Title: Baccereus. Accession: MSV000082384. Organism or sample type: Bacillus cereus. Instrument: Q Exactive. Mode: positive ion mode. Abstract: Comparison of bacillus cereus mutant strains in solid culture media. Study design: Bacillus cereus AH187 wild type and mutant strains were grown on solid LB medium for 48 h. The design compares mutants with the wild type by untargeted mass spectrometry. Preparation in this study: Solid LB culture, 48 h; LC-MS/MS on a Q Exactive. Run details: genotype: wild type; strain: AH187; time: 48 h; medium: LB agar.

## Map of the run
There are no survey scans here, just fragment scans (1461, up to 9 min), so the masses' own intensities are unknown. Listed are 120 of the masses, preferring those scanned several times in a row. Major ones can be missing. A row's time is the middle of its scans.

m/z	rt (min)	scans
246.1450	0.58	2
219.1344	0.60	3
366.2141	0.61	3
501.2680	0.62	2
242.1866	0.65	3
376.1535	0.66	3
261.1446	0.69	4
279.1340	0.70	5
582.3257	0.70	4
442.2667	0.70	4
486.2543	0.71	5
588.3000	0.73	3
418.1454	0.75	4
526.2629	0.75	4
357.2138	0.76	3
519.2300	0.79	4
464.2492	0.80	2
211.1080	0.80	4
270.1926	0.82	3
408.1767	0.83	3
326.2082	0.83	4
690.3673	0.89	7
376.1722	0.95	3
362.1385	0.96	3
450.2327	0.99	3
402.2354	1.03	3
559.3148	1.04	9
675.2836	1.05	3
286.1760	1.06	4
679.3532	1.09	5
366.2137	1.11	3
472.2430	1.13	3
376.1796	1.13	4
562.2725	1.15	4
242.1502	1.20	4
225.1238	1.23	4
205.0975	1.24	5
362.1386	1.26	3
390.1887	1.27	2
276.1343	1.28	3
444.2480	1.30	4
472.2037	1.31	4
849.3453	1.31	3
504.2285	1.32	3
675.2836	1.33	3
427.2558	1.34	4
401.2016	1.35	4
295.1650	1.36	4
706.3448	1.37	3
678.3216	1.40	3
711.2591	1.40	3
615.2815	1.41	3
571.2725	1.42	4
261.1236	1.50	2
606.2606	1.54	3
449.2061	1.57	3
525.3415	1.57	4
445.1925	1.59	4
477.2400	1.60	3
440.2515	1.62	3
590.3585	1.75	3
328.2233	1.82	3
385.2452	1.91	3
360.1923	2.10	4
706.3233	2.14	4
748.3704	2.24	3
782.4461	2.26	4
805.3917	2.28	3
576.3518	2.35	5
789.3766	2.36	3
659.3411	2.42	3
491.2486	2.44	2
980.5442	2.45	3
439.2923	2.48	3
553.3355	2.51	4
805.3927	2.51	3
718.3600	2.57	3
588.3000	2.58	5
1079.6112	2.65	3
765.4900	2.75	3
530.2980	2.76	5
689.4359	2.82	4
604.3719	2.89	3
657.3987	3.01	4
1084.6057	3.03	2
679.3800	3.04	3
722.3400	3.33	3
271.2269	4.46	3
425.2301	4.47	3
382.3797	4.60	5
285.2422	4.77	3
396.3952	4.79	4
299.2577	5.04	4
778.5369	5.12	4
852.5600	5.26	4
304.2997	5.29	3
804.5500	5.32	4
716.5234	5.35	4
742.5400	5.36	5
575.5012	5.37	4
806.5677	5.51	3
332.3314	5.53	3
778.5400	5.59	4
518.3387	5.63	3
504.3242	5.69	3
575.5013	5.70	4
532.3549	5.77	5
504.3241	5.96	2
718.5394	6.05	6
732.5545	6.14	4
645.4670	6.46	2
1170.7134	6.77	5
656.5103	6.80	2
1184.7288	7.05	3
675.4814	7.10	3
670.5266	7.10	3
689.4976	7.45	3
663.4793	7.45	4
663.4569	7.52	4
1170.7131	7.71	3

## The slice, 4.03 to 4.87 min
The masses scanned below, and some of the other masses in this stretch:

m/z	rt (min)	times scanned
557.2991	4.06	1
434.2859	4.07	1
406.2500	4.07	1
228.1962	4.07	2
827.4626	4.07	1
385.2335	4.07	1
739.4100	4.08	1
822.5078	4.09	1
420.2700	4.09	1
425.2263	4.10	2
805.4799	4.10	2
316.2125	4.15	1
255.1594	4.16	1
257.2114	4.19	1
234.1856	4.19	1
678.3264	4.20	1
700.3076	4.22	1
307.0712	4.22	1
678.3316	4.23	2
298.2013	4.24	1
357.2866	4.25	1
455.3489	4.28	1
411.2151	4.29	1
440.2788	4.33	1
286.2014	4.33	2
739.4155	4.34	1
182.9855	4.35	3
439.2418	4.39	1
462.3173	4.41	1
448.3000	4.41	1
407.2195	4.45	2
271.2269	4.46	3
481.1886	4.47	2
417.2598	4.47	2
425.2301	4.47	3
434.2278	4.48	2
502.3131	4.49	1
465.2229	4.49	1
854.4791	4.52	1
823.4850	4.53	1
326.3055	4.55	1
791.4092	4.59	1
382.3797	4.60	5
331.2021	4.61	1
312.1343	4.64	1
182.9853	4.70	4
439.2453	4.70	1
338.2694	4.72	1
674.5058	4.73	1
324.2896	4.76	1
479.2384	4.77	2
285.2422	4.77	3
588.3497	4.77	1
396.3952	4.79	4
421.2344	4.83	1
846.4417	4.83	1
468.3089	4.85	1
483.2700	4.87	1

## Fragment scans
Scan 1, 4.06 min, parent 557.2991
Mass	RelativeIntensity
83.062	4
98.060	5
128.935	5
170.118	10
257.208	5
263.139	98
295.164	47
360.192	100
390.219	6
Likely formula C29H40N4O7 ([M+H]+, ion C29H41N4O7+).
Assigned peaks:
  98.060 = C5H8NO+
  170.118 = C9H16NO2+
  263.139 = C14H19N2O3+
  295.164 = C15H23N2O4+
  360.192 = C19H26N3O4+ (C10H15NO3 lost)
  390.219 = C24H28N3O2+ (C5H13NO5 lost)

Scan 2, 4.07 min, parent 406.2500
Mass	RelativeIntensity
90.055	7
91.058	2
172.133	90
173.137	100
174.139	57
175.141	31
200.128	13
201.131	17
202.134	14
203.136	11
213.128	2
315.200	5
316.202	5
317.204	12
By mass alone: 172.133 C9H18NO2+, 90.055 C3H8NO2+.

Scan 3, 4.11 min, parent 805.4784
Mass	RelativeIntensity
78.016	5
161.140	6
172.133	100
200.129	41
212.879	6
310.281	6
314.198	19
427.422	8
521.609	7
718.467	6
Ion formula probably C38H69N4O14+.
Chance of each structure for C19H34N2O7 [2M+H]+:
  CC(C)CC(OC(=O)C(NC(=O)C(O)C(C)C)C(C)C)C(=O)NC(C)C(=O)O 19%
  none of these 81%
Assigned peaks:
  161.140 = C6H17N4O+
  172.133 = C9H18NO2+
  200.129 = C10H18NO3+
  314.198 = C19H26N2O2+•

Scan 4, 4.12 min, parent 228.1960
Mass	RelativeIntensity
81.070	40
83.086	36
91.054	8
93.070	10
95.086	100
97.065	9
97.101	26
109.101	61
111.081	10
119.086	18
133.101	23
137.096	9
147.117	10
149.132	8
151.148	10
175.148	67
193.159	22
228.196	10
Composition C13H26NO2+; not identified further. Class: Fatty Acyls.
Assigned peaks:
  81.070 = C6H9+ (C7H17NO2 lost)
  83.086 = C6H11+ (C7H15NO2 lost)
  91.054 = C7H7+
  93.070 = C7H9+
  95.086 = C7H11+ (C6H15NO2 lost)
  97.065 = C6H9O+ (C7H17NO lost)
  97.101 = C7H13+ (C6H13NO2 lost)
  109.101 = C8H13+ (C5H13NO2 lost)
  111.081 = C7H11O+ (C6H15NO lost)
  119.086 = C9H11+
  133.101 = C10H13+
  147.117 = C11H15+
  149.132 = C11H17+
  151.148 = C11H19+ (C2H7NO2 lost)
  175.148 = C13H19+ (2 H2O + NH3 lost)
  193.159 = C13H21O+ (H2O + NH3 lost)
  228.196 = C13H26NO2+ (precursor)

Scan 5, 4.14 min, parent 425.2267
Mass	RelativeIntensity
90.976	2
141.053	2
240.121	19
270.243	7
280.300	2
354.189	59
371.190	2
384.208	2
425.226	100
Likely formula C19H34N2O7 ([M+Na]+, ion C19H34N2NaO7+). Class: Peptidomimetics.
Chance of each structure for C19H34N2O7 [M+Na]+:
  CC(C)CC(OC(=O)C(NC(=O)C(O)C(C)C)C(C)C)C(=O)NC(C)C(=O)O 35%
  none of these 65%
Assigned peaks:
  240.121 = C10H19NNaO4+ (C9H15NO3 lost)
  270.243 = C16H32NO2+ (C3H2NNaO5 lost)
  354.189 = C16H29NNaO6+ (C3H5NO lost)
  425.226 = C19H34N2NaO7+ (precursor)

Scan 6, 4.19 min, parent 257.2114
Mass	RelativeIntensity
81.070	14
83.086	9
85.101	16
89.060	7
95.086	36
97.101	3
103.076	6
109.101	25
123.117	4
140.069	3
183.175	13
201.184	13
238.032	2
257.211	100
Composition C15H29O3+; not identified further. Class: Glycerolipids.
Assigned peaks:
  81.070 = C6H9+ (C9H20O3 lost)
  83.086 = C6H11+ (C9H18O3 lost)
  85.101 = C6H13+ (C9H16O3 lost)
  95.086 = C7H11+ (C8H18O3 lost)
  97.101 = C7H13+ (C8H16O3 lost)
  103.076 = C5H11O2+ (C10H18O lost)
  109.101 = C8H13+ (C7H16O3 lost)
  123.117 = C9H15+ (C6H14O3 lost)
  183.175 = C12H23O+ (C3H6O2 lost)
  201.184 = C12H25O2+ (C3H4O lost)
  257.211 = C15H29O3+ (precursor)

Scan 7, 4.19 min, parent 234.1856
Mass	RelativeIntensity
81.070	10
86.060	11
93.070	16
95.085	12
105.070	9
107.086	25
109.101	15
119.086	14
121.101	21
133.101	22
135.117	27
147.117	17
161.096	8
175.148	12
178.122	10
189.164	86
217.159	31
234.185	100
Likely formula C15H23NO ([M+H]+, ion C15H24NO+).
Assigned peaks:
  81.070 = C6H9+ (C9H15NO lost)
  86.060 = C4H8NO+ (C11H16 lost)
  93.070 = C7H9+ (C8H15NO lost)
  95.085 = C7H11+ (C8H13NO lost)
  105.070 = C8H9+ (C7H15NO lost)
  107.086 = C8H11+ (C7H13NO lost)
  109.101 = C8H13+ (C7H11NO lost)
  119.086 = C9H11+ (C6H13NO lost)
  121.101 = C9H13+ (C6H11NO lost)
  133.101 = C10H13+ (C5H11NO lost)
  135.117 = C10H15+ (C5H9NO lost)
  147.117 = C11H15+ (C4H9NO lost)
  161.096 = C11H13O+ (C4H11N lost)
  175.148 = C13H19+ (C2H5NO lost)
  178.122 = C11H16NO+ (C4H8 lost)
  189.164 = C14H21+ (CH3NO lost)
  217.159 = C15H21O+ (NH3 lost)
  234.185 = C15H24NO+ (precursor)

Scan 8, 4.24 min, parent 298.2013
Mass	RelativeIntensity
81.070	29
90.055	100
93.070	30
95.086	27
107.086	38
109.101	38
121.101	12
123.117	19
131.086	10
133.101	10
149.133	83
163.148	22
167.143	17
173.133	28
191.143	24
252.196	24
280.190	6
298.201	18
Composition C16H28NO4+; not identified further. Class: Carboxylic acids and derivatives.
Assigned peaks:
  81.070 = C6H9+
  90.055 = C3H8NO2+
  93.070 = C7H9+
  95.086 = C7H11+
  107.086 = C8H11+ (C8H17NO4 lost)
  109.101 = C8H13+ (C8H15NO4 lost)
  121.101 = C9H13+ (C7H15NO4 lost)
  123.117 = C9H15+ (C7H13NO4 lost)
  131.086 = C10H11+
  133.101 = C10H13+ (C6H15NO4 lost)
  149.133 = C11H17+ (C5H11NO4 lost)
  163.148 = C12H19+ (C4H9NO4 lost)
  167.143 = C11H19O+ (C5H9NO3 lost)
  173.133 = C13H17+
  191.143 = C13H19O+ (C3H9NO3 lost)
  252.196 = C15H26NO2+ (CH2O2 lost)
  280.190 = C16H26NO3+ (H2O lost)
  298.201 = C16H28NO4+ (precursor)

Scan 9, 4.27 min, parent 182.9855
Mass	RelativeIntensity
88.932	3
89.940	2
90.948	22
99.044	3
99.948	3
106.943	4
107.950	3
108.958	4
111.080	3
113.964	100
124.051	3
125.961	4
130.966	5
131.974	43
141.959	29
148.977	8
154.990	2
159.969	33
Reads as inorganic or metal-containing ion.

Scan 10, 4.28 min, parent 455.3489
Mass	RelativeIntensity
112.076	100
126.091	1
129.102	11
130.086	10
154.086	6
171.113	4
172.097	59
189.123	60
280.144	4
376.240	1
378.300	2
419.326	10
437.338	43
Likely formula C25H46N2O5 ([M+H]+, ion C25H47N2O5+).
Assigned peaks:
  112.076 = C6H10NO+
  129.102 = C6H13N2O+
  130.086 = C6H12NO2+
  154.086 = C8H12NO2+
  171.113 = C8H15N2O2+
  172.097 = C8H14NO3+
  189.123 = C8H17N2O3+
  419.326 = C25H43N2O3+ (2 H2O lost)
  437.338 = C25H45N2O4+ (H2O lost)

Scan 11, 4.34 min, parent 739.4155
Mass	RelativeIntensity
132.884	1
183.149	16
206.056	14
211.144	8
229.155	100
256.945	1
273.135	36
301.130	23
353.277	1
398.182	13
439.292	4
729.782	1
Likely formula C37H54N8O8 ([M+H]+, ion C37H55N8O8+).
Assigned peaks:
  183.149 = C10H19N2O+
  206.056 = C9H8N3O3+
  211.144 = C11H19N2O2+
  229.155 = C11H21N2O3+

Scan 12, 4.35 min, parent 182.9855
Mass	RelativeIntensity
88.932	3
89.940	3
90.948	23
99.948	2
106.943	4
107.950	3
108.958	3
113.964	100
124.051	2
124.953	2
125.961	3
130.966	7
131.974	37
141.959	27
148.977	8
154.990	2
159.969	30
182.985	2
Reads as inorganic or metal-containing ion.

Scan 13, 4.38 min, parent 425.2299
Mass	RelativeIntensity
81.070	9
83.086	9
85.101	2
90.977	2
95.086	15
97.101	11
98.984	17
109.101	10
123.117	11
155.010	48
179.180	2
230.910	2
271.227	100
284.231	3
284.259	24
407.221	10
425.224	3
Ion formula probably C19H38O8P+. Class: Glycerophospholipids.
Assigned peaks:
  81.070 = C6H9+
  83.086 = C6H11+
  95.086 = C7H11+
  97.101 = C7H13+
  98.984 = H4O4P+
  109.101 = C8H13+
  123.117 = C9H15+
  155.010 = C3H8O5P+
  271.227 = C16H31O3+ (C3H7O5P lost)
  407.221 = C19H36O7P+ (H2O lost)

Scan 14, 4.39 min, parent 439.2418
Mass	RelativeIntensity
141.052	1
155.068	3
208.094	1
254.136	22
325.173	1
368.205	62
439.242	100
Likely formula C20H36N2O7 ([M+Na]+, ion C20H36N2NaO7+).
Assigned peaks:
  155.068 = C6H12NaO3+
  254.136 = C11H21NNaO4+ (C9H15NO3 lost)
  368.205 = C17H31NNaO6+ (C3H5NO lost)
  439.242 = C20H36N2NaO7+ (precursor)

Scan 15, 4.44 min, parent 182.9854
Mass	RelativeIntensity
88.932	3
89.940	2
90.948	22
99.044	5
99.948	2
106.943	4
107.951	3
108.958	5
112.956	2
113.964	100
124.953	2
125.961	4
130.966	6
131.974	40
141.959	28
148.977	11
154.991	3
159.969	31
Reads as inorganic or metal-containing ion.

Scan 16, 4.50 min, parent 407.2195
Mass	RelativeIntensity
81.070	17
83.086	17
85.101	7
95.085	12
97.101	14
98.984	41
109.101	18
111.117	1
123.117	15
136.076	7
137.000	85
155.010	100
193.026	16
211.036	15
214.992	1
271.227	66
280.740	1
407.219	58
A weak lead: LPG 13:0, C19H39O9P, [M+H-2H2O]+.
Assigned peaks:
  81.070 = C6H9+
  83.086 = C6H11+
  85.101 = C6H13+
  95.085 = C7H11+
  97.101 = C7H13+
  98.984 = H4O4P+
  109.101 = C8H13+
  123.117 = C9H15+
  137.000 = C3H6O4P+
  155.010 = C3H8O5P+
  193.026 = C6H10O5P+
  211.036 = C6H12O6P+ (C13H24O lost)
  271.227 = C16H31O3+ (C3H5O4P lost)
  407.219 = C19H36O7P+ (precursor)

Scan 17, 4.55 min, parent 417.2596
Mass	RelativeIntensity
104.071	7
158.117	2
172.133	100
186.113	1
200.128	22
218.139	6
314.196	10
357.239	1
Comes out with scan 14, and the two masses fit one molecule, C20H36N2O7, as [M+Na]+ there and [M+H]+ here. That would make the ion C20H37N2O7+.
Assigned peaks:
  104.071 = C4H10NO2+
  172.133 = C9H18NO2+
  200.128 = C10H18NO3+
  218.139 = C10H20NO4+ (C10H17NO3 lost)
  314.196 = C16H28NO5+ (C4H9NO2 lost)

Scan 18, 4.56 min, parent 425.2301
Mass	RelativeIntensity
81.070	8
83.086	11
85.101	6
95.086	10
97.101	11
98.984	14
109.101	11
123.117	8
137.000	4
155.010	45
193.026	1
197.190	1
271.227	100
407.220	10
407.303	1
Appears at about the same time as scan 16, and together they fit one molecule, C19H39O9P, as [M+H-2H2O]+ there and [M+H-H2O]+ here. That would make the ion C19H38O8P+.
Assigned peaks:
  81.070 = C6H9+
  83.086 = C6H11+
  85.101 = C6H13+
  95.086 = C7H11+
  97.101 = C7H13+
  98.984 = H4O4P+
  109.101 = C8H13+
  123.117 = C9H15+
  155.010 = C3H8O5P+
  271.227 = C16H31O3+ (C3H7O5P lost)
  407.220 = C19H36O7P+ (H2O lost)

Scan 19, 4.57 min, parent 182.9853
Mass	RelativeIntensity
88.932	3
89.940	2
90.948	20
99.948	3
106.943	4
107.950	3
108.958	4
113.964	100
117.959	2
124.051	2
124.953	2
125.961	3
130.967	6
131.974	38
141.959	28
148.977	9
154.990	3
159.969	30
Reads as inorganic or metal-containing ion.

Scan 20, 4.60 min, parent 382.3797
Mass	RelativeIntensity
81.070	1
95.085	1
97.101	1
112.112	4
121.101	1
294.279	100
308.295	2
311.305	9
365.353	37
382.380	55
Likely formula C23H47N3O ([M+H]+, ion C23H48N3O+). Class: Carboximidic acids and derivatives.
Assigned peaks:
  294.279 = C19H36NO+ (C4H12N2 lost)
  311.305 = C19H39N2O+ (C4H9N lost)
  365.353 = C23H45N2O+ (NH3 lost)
  382.380 = C23H48N3O+ (precursor)

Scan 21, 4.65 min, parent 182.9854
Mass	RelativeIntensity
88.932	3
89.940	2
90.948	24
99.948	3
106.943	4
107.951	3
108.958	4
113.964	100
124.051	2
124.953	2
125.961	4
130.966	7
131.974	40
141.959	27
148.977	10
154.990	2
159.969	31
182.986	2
Likely iron adduct ion: FeC5H7N2O2+.

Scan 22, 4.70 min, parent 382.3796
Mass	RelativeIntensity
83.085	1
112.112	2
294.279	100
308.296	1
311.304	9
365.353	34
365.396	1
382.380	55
Likely formula C23H47N3O ([M+H]+, ion C23H48N3O+). Class: Carboximidic acids and derivatives.
Assigned peaks:
  294.279 = C19H36NO+ (C4H12N2 lost)
  365.353 = C23H45N2O+ (NH3 lost)
  382.380 = C23H48N3O+ (precursor)

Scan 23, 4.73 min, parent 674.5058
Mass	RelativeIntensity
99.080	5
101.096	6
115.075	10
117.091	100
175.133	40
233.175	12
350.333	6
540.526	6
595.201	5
Likely PPG (11), CC(O)COC(C)COC(C)COC(C)COC(C)COC(C)COC(C)COC(C)COC(C)COC(C)COC(C)CO (C33H68O12, [M+NH4]+). Class: Organooxygen compounds.
Chance of each structure for C33H68O12 [M+NH4]+:
  PPG (11), CC(O)COC(C)COC(C)COC(C)COC(C)COC(C)COC(C)COC(C)COC(C)COC(C)COC(C)CO 70%
  none of these 30%
Assigned peaks:
  99.080 = C6H11O+
  101.096 = C6H13O+
  115.075 = C6H11O2+
  117.091 = C6H13O2+
  175.133 = C9H19O3+
  233.175 = C12H25O4+

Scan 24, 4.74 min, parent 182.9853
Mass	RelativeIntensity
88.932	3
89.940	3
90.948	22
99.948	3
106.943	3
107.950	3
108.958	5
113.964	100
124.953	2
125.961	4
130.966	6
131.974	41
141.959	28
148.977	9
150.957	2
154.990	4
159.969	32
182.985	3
Likely iron adduct ion: FeC5H7N2O2+.

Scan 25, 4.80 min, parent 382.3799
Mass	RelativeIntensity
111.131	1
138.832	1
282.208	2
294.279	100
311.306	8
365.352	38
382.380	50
Likely formula C23H47N3O ([M+H]+, ion C23H48N3O+). Class: Carboximidic acids and derivatives.
Assigned peaks:
  294.279 = C19H36NO+ (C4H12N2 lost)
  311.306 = C19H39N2O+ (C4H9N lost)
  365.352 = C23H45N2O+ (NH3 lost)
  382.380 = C23H48N3O+ (precursor)

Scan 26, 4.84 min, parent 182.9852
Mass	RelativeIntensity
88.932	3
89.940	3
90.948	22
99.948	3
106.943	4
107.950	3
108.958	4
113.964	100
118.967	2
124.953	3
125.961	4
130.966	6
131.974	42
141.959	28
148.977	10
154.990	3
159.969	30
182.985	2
Likely iron adduct ion: FeC5H7N2O2+.

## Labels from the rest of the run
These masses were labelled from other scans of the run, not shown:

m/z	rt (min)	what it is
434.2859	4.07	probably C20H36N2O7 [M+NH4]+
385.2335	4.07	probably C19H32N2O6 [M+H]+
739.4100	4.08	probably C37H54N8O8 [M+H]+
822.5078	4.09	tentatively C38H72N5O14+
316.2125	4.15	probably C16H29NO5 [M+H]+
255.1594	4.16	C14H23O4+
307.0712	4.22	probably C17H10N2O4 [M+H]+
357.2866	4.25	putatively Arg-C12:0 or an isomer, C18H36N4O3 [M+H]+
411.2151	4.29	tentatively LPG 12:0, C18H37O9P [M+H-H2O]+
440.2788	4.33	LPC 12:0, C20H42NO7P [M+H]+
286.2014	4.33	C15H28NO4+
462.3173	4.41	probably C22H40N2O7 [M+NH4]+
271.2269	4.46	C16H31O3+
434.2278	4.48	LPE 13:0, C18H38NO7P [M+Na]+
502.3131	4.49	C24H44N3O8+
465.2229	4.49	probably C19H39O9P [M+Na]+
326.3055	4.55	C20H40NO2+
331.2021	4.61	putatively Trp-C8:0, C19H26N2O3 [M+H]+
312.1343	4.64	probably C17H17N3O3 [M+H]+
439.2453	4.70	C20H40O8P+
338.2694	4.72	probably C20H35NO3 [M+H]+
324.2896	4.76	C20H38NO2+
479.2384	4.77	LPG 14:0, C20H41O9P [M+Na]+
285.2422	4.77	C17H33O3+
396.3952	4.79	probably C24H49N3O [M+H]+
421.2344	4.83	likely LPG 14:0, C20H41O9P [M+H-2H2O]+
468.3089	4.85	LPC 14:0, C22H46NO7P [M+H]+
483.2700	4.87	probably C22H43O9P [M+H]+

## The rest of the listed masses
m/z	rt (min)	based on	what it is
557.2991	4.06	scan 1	probably C29H40N4O7 [M+H]+
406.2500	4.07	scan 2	unlabelled
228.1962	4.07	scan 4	C13H26NO2+
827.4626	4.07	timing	probably [2M+Na]+ of the molecule that gives 425.2263 (C19H34N2O7)
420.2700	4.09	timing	probably [M+NH4]+ of the molecule that gives 425.2263 (C19H34N2O7)
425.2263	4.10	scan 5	probably C19H34N2O7 [M+Na]+
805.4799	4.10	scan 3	tentatively C38H69N4O14+
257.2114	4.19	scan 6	C15H29O3+
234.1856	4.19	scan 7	probably C15H23NO [M+H]+
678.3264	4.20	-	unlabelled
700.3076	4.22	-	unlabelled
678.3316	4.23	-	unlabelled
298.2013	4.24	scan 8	C16H28NO4+
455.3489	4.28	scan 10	probably C25H46N2O5 [M+H]+
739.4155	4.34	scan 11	probably C37H54N8O8 [M+H]+
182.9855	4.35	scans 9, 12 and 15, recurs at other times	probably an inorganic or metal-containing ion (perhaps background, or a peak's tail)
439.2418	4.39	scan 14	probably C20H36N2O7 [M+Na]+
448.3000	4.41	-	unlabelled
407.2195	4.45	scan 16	tentatively LPG 13:0, C19H39O9P [M+H-2H2O]+, often an added standard
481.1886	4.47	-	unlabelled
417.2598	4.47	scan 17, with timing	probably [M+H]+ of the molecule that gives 439.2418 (C20H36N2O7)
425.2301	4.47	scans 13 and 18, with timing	probably [M+H-H2O]+ of the molecule that gives 407.2195 (tentatively LPG 13:0), often an added standard
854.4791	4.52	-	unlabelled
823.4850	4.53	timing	probably [2M+H]+ of the molecule that gives 434.2278 (LPE 13:0)
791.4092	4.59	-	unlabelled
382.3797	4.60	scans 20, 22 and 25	probably C23H47N3O [M+H]+
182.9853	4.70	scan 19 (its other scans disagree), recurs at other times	probably an inorganic or metal-containing ion (perhaps background, or a peak's tail)
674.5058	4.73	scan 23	likely PPG (11), C33H68O12 [M+NH4]+, usually a lab contaminant
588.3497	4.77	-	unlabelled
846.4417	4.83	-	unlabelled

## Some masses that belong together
- At 4.10 min, 3 masses probably come from one molecule, C19H34N2O7: 425.2263 [M+Na]+, 420.2700 [M+NH4]+ and 827.4626 [2M+Na]+.
- At 4.39 min, 2 masses probably come from one molecule, C20H36N2O7: 439.2418 [M+Na]+ and 417.2598 [M+H]+.
- At 4.45 min, 2 masses probably come from one molecule, tentatively LPG 13:0 (C19H39O9P), often an added standard: 407.2195 [M+H-2H2O]+ and 425.2301 [M+H-H2O]+.
- At 4.48 min, 2 masses probably come from one molecule, LPE 13:0 (C18H38NO7P): 434.2278 [M+Na]+ and 823.4850 [2M+H]+.